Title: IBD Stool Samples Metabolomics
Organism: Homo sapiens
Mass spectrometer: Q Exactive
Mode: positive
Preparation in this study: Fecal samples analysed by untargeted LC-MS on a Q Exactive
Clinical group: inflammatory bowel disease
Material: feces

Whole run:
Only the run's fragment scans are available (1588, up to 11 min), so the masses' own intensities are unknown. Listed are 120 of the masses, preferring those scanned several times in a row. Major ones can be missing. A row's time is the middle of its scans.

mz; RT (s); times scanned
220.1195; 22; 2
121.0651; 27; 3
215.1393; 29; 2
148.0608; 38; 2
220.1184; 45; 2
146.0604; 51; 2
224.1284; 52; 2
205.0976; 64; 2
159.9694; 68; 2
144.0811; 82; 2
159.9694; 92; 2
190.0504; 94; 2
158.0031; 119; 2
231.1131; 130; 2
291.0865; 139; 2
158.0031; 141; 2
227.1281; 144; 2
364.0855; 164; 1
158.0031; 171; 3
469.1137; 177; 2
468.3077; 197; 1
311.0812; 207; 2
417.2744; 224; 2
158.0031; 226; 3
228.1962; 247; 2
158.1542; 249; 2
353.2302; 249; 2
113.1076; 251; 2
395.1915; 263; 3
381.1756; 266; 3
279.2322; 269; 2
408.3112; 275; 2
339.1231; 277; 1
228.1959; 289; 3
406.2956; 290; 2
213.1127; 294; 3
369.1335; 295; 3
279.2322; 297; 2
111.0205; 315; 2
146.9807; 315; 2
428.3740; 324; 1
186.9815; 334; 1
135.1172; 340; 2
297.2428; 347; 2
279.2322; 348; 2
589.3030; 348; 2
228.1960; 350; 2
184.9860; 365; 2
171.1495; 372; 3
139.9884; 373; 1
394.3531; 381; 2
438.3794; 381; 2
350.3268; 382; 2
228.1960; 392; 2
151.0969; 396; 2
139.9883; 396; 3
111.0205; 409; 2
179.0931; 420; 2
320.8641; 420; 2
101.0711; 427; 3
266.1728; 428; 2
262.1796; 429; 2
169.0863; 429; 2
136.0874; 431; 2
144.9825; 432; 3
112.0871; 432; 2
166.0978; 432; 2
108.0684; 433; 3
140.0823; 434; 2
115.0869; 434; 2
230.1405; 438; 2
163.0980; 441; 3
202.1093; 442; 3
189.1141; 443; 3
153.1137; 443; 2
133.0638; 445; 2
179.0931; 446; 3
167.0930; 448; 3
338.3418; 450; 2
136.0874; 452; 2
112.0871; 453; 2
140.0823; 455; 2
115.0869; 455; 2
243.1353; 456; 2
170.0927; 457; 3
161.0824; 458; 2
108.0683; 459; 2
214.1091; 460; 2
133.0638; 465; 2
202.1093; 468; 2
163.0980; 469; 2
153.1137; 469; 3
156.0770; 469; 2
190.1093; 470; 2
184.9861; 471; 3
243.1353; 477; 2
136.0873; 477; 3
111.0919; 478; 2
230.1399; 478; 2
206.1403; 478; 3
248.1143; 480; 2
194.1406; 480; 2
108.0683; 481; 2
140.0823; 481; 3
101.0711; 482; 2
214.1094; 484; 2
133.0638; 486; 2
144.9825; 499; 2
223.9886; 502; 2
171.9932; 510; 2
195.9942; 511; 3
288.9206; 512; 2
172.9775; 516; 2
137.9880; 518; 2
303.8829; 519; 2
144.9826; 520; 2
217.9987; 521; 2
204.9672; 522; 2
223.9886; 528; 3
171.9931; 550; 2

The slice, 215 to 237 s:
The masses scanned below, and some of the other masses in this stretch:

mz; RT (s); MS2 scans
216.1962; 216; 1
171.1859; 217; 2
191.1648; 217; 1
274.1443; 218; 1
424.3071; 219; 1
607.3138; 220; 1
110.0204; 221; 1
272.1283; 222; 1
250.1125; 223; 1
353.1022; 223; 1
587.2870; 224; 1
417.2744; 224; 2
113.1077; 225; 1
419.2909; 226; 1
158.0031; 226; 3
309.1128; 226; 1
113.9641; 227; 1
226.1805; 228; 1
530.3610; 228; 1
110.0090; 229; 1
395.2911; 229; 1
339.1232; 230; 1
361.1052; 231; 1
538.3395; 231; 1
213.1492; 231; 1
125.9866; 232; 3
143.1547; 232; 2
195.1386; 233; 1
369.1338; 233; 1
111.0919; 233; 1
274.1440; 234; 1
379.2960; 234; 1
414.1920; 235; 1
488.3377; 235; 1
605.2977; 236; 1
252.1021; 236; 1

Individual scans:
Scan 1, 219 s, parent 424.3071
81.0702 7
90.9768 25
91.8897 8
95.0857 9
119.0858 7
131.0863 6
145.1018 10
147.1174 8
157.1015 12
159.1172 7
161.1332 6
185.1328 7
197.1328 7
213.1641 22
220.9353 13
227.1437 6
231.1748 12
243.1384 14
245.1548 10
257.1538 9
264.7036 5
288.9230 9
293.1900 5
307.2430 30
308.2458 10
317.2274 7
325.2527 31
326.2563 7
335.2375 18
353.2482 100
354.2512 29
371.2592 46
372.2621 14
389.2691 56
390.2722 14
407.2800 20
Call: [M+NH4]+ of C24H38O5; best candidate, uncertain: 3-alpha-7-beta-12-keto, CC(CCC(=O)O)C1CCC2C3C(O)CC4CC(O)CCC4(C)C3CC(=O)C12C. Likely class: Steroids and steroid derivatives.
Peak formulas, by exact mass: 407.2800 = C24H39O5+ loss of NH3; 389.2691 = C24H37O4+ loss of H2O + NH3; 371.2592 = C24H35O3+ loss of 2 H2O + NH3; 353.2482 = C24H33O2+; 335.2375 = C24H31O+; 325.2527 = C23H33O+; 307.2430 = C23H31+; 293.1900 = C21H25O+; 231.1748 = C16H23O+; 227.1437 = C16H19O+; 213.1641 = C16H21+; 197.1328 = C15H17+; 185.1328 = C14H17+; 161.1332 = C12H17+; 159.1172 = C12H15+; 157.1015 = C12H13+; 147.1174 = C11H15+; 145.1018 = C11H13+; 131.0863 = C10H11+; 119.0858 = C9H11+; 95.0857 = C7H11+; 81.0702 = C6H9+
Chance of each structure for C24H38O5 [M+NH4]+: 3-alpha-7-beta-12-keto, CC(CCC(=O)O)C1CCC2C3C(O)CC4CC(O)CCC4(C)C3CC(=O)C12C: 58%; something else: 42%

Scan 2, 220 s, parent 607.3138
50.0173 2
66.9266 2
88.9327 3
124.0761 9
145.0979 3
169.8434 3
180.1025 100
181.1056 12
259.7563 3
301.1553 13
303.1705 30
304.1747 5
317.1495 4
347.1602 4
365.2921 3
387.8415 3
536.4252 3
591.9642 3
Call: C33H43N4O7+; most likely C33H42N4O7 as [M+H]+. No structure assigned. Likely class: Tetrapyrroles and derivatives.
Peak formulas, by exact mass: 347.1602 = C18H23N2O5+; 317.1495 = C17H21N2O4+; 303.1705 = C17H23N2O3+; 301.1553 = C17H21N2O3+; 180.1025 = C10H14NO2+; 124.0761 = C7H10NO+

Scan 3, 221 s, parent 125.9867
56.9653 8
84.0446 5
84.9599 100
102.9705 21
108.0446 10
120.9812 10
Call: Probably not a sample metabolite as such: calcium adduct ion, CaC3H4NO2+.

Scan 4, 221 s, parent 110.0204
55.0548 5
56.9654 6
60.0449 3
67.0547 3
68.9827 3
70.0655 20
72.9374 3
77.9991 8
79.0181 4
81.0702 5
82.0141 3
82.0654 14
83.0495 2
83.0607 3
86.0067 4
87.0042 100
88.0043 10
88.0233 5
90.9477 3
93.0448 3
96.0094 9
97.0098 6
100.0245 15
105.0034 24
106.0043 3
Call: Likely inorganic or metal-containing ion.

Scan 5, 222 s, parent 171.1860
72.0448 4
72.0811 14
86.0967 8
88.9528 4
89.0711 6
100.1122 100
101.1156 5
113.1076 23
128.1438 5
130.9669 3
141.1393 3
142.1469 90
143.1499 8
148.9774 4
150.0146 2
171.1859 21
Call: C10H23N2+; most likely C10H22N2 as [M+H]+. No structure assigned.
Peak formulas, by exact mass: 171.1859 = precursor; 128.1438 = C8H18N+ loss of C2H5N; 113.1076 = C6H13N2+ loss of C4H10; 100.1122 = C6H14N+ loss of C4H9N; 86.0967 = C5H12N+ loss of C5H11N; 72.0811 = C4H10N+ loss of C6H13N
Chance of each structure for C10H22N2 [M+H]+: N,N,N',N'-tetraethylethene-1,2-diamine, CCN(C=CN(CC)CC)CC: 17%; something else: 83%

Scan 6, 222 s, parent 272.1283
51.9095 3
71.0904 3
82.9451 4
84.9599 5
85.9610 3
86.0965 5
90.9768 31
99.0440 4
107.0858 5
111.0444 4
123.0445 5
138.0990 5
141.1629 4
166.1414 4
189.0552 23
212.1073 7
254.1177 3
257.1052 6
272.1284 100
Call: Best ion formula, uncertain: C16H18NO3+.
Peak formulas, by exact mass: 272.1284 = precursor; 257.1052 = C15H15NO3+•; 254.1177 = C16H16NO2+ loss of H2O; 212.1073 = C14H14NO+ loss of C2H4O2; 189.0552 = C11H9O3+ loss of C5H9N; 123.0445 = C7H7O2+; 111.0444 = C6H7O2+; 107.0858 = C8H11+; 99.0440 = C5H7O2+; 86.0965 = C5H12N+

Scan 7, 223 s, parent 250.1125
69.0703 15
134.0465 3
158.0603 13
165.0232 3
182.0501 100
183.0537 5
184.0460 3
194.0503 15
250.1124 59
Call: [M+H]+ of C11H15N5S; best candidate, uncertain: N-(3-methylbut-2-enyl)-2-methylsulfanyl-7H-purin-6-amine, CSc1nc(NCC=C(C)C)c2[nH]cnc2n1.
Peak formulas, by exact mass: 250.1124 = precursor; 194.0503 = C7H8N5S+ loss of C4H8; 182.0501 = C6H8N5S+ loss of C5H8; 69.0703 = C5H9+
Chance of each structure for C11H15N5S [M+H]+: N-(3-methylbut-2-enyl)-2-methylsulfanyl-7H-purin-6-amine, CSc1nc(NCC=C(C)C)c2[nH]cnc2n1: 62%; something else: 38%

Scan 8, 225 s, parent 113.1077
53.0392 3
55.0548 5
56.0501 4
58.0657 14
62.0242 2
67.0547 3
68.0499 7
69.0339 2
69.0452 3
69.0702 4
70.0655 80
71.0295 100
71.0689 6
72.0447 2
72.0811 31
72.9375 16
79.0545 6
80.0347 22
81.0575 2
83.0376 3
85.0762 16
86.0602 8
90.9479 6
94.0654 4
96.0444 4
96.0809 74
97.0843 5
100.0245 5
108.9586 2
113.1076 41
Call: Composition C6H13N2+; not identified further.
Peak formulas, by exact mass: 113.1076 = precursor; 96.0809 = C6H10N+ loss of NH3; 85.0762 = C4H9N2+ loss of C2H4; 72.0811 = C4H10N+ loss of C2H3N; 70.0655 = C4H8N+ loss of C2H5N; 69.0702 = C5H9+ loss of CH4N2; 68.0499 = C4H6N+ loss of C2H7N; 58.0657 = C3H8N+ loss of C3H5N; 56.0501 = C3H6N+ loss of C3H7N; 55.0548 = C4H7+ loss of C2H6N2

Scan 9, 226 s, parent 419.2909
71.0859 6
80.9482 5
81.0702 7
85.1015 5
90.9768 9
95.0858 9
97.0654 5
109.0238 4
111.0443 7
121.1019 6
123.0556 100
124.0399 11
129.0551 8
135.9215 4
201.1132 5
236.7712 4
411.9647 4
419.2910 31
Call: Best ion formula, uncertain: C24H39N2O4+. A better scan would help confirm this.
Peak formulas, by exact mass: 419.2910 = precursor; 201.1132 = C10H17O4+; 129.0551 = C6H9O3+; 124.0399 = C6H6NO2+; 123.0556 = C6H7N2O+; 121.1019 = C9H13+; 111.0443 = C6H7O2+; 97.0654 = C6H9O+; 95.0858 = C7H11+; 85.1015 = C6H13+; 81.0702 = C6H9+; 71.0859 = C5H11+

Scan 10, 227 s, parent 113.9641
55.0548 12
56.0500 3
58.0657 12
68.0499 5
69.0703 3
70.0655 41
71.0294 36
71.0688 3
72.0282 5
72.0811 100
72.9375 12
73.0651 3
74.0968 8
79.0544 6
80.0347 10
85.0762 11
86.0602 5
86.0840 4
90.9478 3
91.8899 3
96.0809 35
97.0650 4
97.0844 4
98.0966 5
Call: No formula scored well. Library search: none.

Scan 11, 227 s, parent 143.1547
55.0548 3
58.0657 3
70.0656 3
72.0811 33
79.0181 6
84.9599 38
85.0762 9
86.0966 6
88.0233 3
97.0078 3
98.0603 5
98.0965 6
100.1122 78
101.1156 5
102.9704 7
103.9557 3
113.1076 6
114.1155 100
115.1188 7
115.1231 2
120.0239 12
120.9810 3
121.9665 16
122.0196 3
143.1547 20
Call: C8H19N2+; most likely C8H18N2 as [M+H]+. No structure assigned.
Peak formulas, by exact mass: 143.1547 = precursor; 113.1076 = C6H13N2+ loss of C2H6; 100.1122 = C6H14N+ loss of C2H5N; 98.0965 = C6H12N+ loss of C2H7N; 86.0966 = C5H12N+ loss of C3H7N; 85.0762 = C4H9N2+ loss of C4H10; 72.0811 = C4H10N+ loss of C4H9N

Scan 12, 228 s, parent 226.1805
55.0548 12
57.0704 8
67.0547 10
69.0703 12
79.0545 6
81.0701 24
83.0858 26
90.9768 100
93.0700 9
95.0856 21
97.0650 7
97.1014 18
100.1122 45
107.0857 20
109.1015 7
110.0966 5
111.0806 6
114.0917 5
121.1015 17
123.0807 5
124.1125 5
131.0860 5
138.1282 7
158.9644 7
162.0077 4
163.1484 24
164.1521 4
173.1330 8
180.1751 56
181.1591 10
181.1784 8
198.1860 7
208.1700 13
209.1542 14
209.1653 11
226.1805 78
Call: Best ion formula, uncertain: C13H24NO2+.
Peak formulas, by exact mass: 226.1805 = precursor; 209.1542 = C13H21O2+ loss of NH3; 208.1700 = C13H22NO+ loss of H2O; 198.1860 = C12H24NO+ loss of CO; 181.1591 = C12H21O+ loss of CH3NO; 180.1751 = C12H22N+ loss of CH2O2; 173.1330 = C13H17+ loss of 2 H2O + NH3; 163.1484 = C12H19+ loss of CH5NO2; 138.1282 = C9H16N+ loss of C4H8O2; 131.0860 = C10H11+; 124.1125 = C8H14N+; 123.0807 = C8H11O+; 121.1015 = C9H13+; 114.0917 = C6H12NO+; 111.0806 = C7H11O+; 110.0966 = C7H12N+; 109.1015 = C8H13+; 107.0857 = C8H11+; 100.1122 = C6H14N+; 97.1014 = C7H13+; 97.0650 = C6H9O+; 95.0856 = C7H11+; 93.0700 = C7H9+; 83.0858 = C6H11+; 81.0701 = C6H9+; 79.0545 = C6H7+; 69.0703 = C5H9+; 67.0547 = C5H7+; 57.0704 = C4H9+; 55.0548 = C4H7+

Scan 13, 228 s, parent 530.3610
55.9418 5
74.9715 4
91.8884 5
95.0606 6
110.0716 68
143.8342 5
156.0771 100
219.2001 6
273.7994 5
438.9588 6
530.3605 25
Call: Likely His-CDCA, CC(CCC(=O)NC(Cc1cnc[nH]1)C(=O)O)C1CCC2C3C(O)CC4CC(O)CCC4(C)C3CCC12C or a close isomer (C30H47N3O5, [M+H]+). Likely class: Steroids and steroid derivatives.
Peak formulas, by exact mass: 530.3605 = precursor; 156.0771 = C6H10N3O2+; 110.0716 = C5H8N3+; 95.0606 = C5H7N2+

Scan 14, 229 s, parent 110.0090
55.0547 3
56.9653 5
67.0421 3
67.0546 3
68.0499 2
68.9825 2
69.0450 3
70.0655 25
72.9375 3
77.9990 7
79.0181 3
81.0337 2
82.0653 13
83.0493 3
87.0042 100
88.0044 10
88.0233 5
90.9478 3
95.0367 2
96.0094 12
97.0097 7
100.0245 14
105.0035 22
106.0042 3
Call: Probably not a sample metabolite as such: magnesium adduct ion, MgC3H4NO2+.

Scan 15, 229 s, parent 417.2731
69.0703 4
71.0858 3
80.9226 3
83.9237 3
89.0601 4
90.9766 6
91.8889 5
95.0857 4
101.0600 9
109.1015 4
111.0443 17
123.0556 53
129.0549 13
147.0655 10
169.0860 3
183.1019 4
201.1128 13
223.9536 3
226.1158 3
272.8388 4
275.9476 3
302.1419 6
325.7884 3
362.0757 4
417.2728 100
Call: C22H38N2NaO4+; most likely C22H38N2O4 as [M+Na]+. No structure assigned. This ion alone may not settle the call.
Peak formulas, by exact mass: 417.2728 = precursor; 201.1128 = C10H17O4+; 183.1019 = C10H15O3+; 169.0860 = C9H13O3+; 147.0655 = C6H11O4+; 129.0549 = C6H9O3+; 123.0556 = C6H7N2O+; 111.0443 = C6H7O2+; 109.1015 = C8H13+; 101.0600 = C5H9O2+; 95.0857 = C7H11+; 71.0858 = C5H11+; 69.0703 = C5H9+

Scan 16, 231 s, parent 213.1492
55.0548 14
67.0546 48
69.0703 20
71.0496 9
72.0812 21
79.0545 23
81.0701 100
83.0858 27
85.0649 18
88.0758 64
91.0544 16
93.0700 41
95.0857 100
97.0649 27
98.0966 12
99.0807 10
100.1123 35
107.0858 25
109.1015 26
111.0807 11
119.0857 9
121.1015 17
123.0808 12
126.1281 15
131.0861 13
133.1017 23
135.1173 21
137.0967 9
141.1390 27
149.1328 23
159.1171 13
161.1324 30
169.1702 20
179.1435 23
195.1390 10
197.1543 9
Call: C12H21O3+; most likely C12H20O3 as [M+H]+. No structure assigned.
Peak formulas, by exact mass: 195.1390 = C12H19O2+ loss of H2O; 159.1171 = C12H15+ loss of 3 H2O; 149.1328 = C11H17+ loss of CH2O2 + H2O; 137.0967 = C9H13O+ loss of C3H8O2; 135.1173 = C10H15+ loss of C2H6O3; 133.1017 = C10H13+; 131.0861 = C10H11+; 123.0808 = C8H11O+ loss of C4H10O2; 121.1015 = C9H13+ loss of C3H8O3; 119.0857 = C9H11+; 111.0807 = C7H11O+; 109.1015 = C8H13+; 107.0858 = C8H11+; 99.0807 = C6H11O+; 97.0649 = C6H9O+; 95.0857 = C7H11+; 93.0700 = C7H9+; 91.0544 = C7H7+; 85.0649 = C5H9O+; 83.0858 = C6H11+; 81.0701 = C6H9+; 79.0545 = C6H7+; 71.0496 = C4H7O+; 69.0703 = C5H9+; 67.0546 = C5H7+; 55.0548 = C4H7+

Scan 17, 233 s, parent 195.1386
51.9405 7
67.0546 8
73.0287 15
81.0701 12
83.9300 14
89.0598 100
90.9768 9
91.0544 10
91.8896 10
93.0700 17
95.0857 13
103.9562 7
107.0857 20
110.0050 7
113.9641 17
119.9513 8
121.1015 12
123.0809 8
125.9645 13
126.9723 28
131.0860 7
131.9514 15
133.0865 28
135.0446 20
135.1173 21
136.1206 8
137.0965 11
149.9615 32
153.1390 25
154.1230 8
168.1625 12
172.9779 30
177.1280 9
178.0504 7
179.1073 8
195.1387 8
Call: C12H19O2+; most likely C12H18O2 as [M+H]+. No structure assigned.

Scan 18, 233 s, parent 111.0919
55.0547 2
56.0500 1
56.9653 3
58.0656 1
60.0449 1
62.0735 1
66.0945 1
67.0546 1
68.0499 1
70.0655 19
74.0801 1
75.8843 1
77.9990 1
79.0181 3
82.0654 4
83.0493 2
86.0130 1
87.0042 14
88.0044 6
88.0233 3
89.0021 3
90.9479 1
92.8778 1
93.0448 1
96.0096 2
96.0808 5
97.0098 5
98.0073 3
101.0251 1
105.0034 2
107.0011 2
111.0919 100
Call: Best ion formula, uncertain: C6H11N2+. The call may need more than this one scan.

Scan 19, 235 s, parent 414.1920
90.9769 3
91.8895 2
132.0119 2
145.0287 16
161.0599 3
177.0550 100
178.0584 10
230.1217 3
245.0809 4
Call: Composition C23H28NO6+; not identified further.
Peak formulas, by exact mass: 245.0809 = C14H13O4+; 177.0550 = C10H9O3+; 145.0287 = C9H5O2+

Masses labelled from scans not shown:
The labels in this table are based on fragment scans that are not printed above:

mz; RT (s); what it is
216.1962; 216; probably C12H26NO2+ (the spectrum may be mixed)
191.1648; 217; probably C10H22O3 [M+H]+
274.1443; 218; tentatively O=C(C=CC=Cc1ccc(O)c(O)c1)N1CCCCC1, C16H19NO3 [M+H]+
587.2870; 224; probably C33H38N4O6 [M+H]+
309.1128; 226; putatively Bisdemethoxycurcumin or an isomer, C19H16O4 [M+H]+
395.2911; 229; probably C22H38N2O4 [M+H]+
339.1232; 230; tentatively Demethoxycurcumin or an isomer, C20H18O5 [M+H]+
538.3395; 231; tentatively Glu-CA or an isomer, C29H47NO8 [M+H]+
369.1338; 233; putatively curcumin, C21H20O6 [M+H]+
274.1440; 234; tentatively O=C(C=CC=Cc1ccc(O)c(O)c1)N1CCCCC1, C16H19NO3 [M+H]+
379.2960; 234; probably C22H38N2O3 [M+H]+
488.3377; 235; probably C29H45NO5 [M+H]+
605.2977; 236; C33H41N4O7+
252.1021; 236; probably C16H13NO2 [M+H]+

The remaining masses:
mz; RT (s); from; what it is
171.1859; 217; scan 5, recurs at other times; probably C10H22N2 [M+H]+ (perhaps background, or a peak's tail)
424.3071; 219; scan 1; tentatively 3-alpha-7-beta-12-keto, C24H38O5 [M+NH4]+
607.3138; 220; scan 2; probably C33H42N4O7 [M+H]+
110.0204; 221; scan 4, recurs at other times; probably an inorganic or metal-containing ion (perhaps background, or a peak's tail)
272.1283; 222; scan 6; tentatively C16H18NO3+
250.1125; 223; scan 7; tentatively N-(3-methylbut-2-enyl)-2-methylsulfanyl-7H-purin-6-amine, C11H15N5S [M+H]+
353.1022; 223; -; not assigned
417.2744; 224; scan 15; probably C22H38N2O4 [M+Na]+
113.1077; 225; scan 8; C6H13N2+
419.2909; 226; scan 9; tentatively C24H39N2O4+
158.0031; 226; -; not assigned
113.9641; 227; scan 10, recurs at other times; not assigned (perhaps background, or a peak's tail)
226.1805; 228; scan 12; tentatively C13H24NO2+
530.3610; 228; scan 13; likely His-CDCA or an isomer, C30H47N3O5 [M+H]+
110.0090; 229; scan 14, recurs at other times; probably a magnesium adduct ion (perhaps background, or a peak's tail)
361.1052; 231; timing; probably [M+Na]+ of the molecule that gives 339.1232 (tentatively Demethoxycurcumin or an isomer)
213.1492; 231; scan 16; probably C12H20O3 [M+H]+
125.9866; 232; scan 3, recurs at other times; probably a calcium adduct ion (perhaps background, or a peak's tail)
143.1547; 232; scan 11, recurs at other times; probably C8H18N2 [M+H]+ (perhaps background, or a peak's tail)
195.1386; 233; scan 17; probably C12H18O2 [M+H]+
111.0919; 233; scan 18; tentatively C6H11N2+
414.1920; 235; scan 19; C23H28NO6+

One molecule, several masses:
- At 230 s, 2 masses probably come from one molecule, tentatively Demethoxycurcumin or an isomer (C20H18O5): 339.1232 [M+H]+ and 361.1052 [M+Na]+.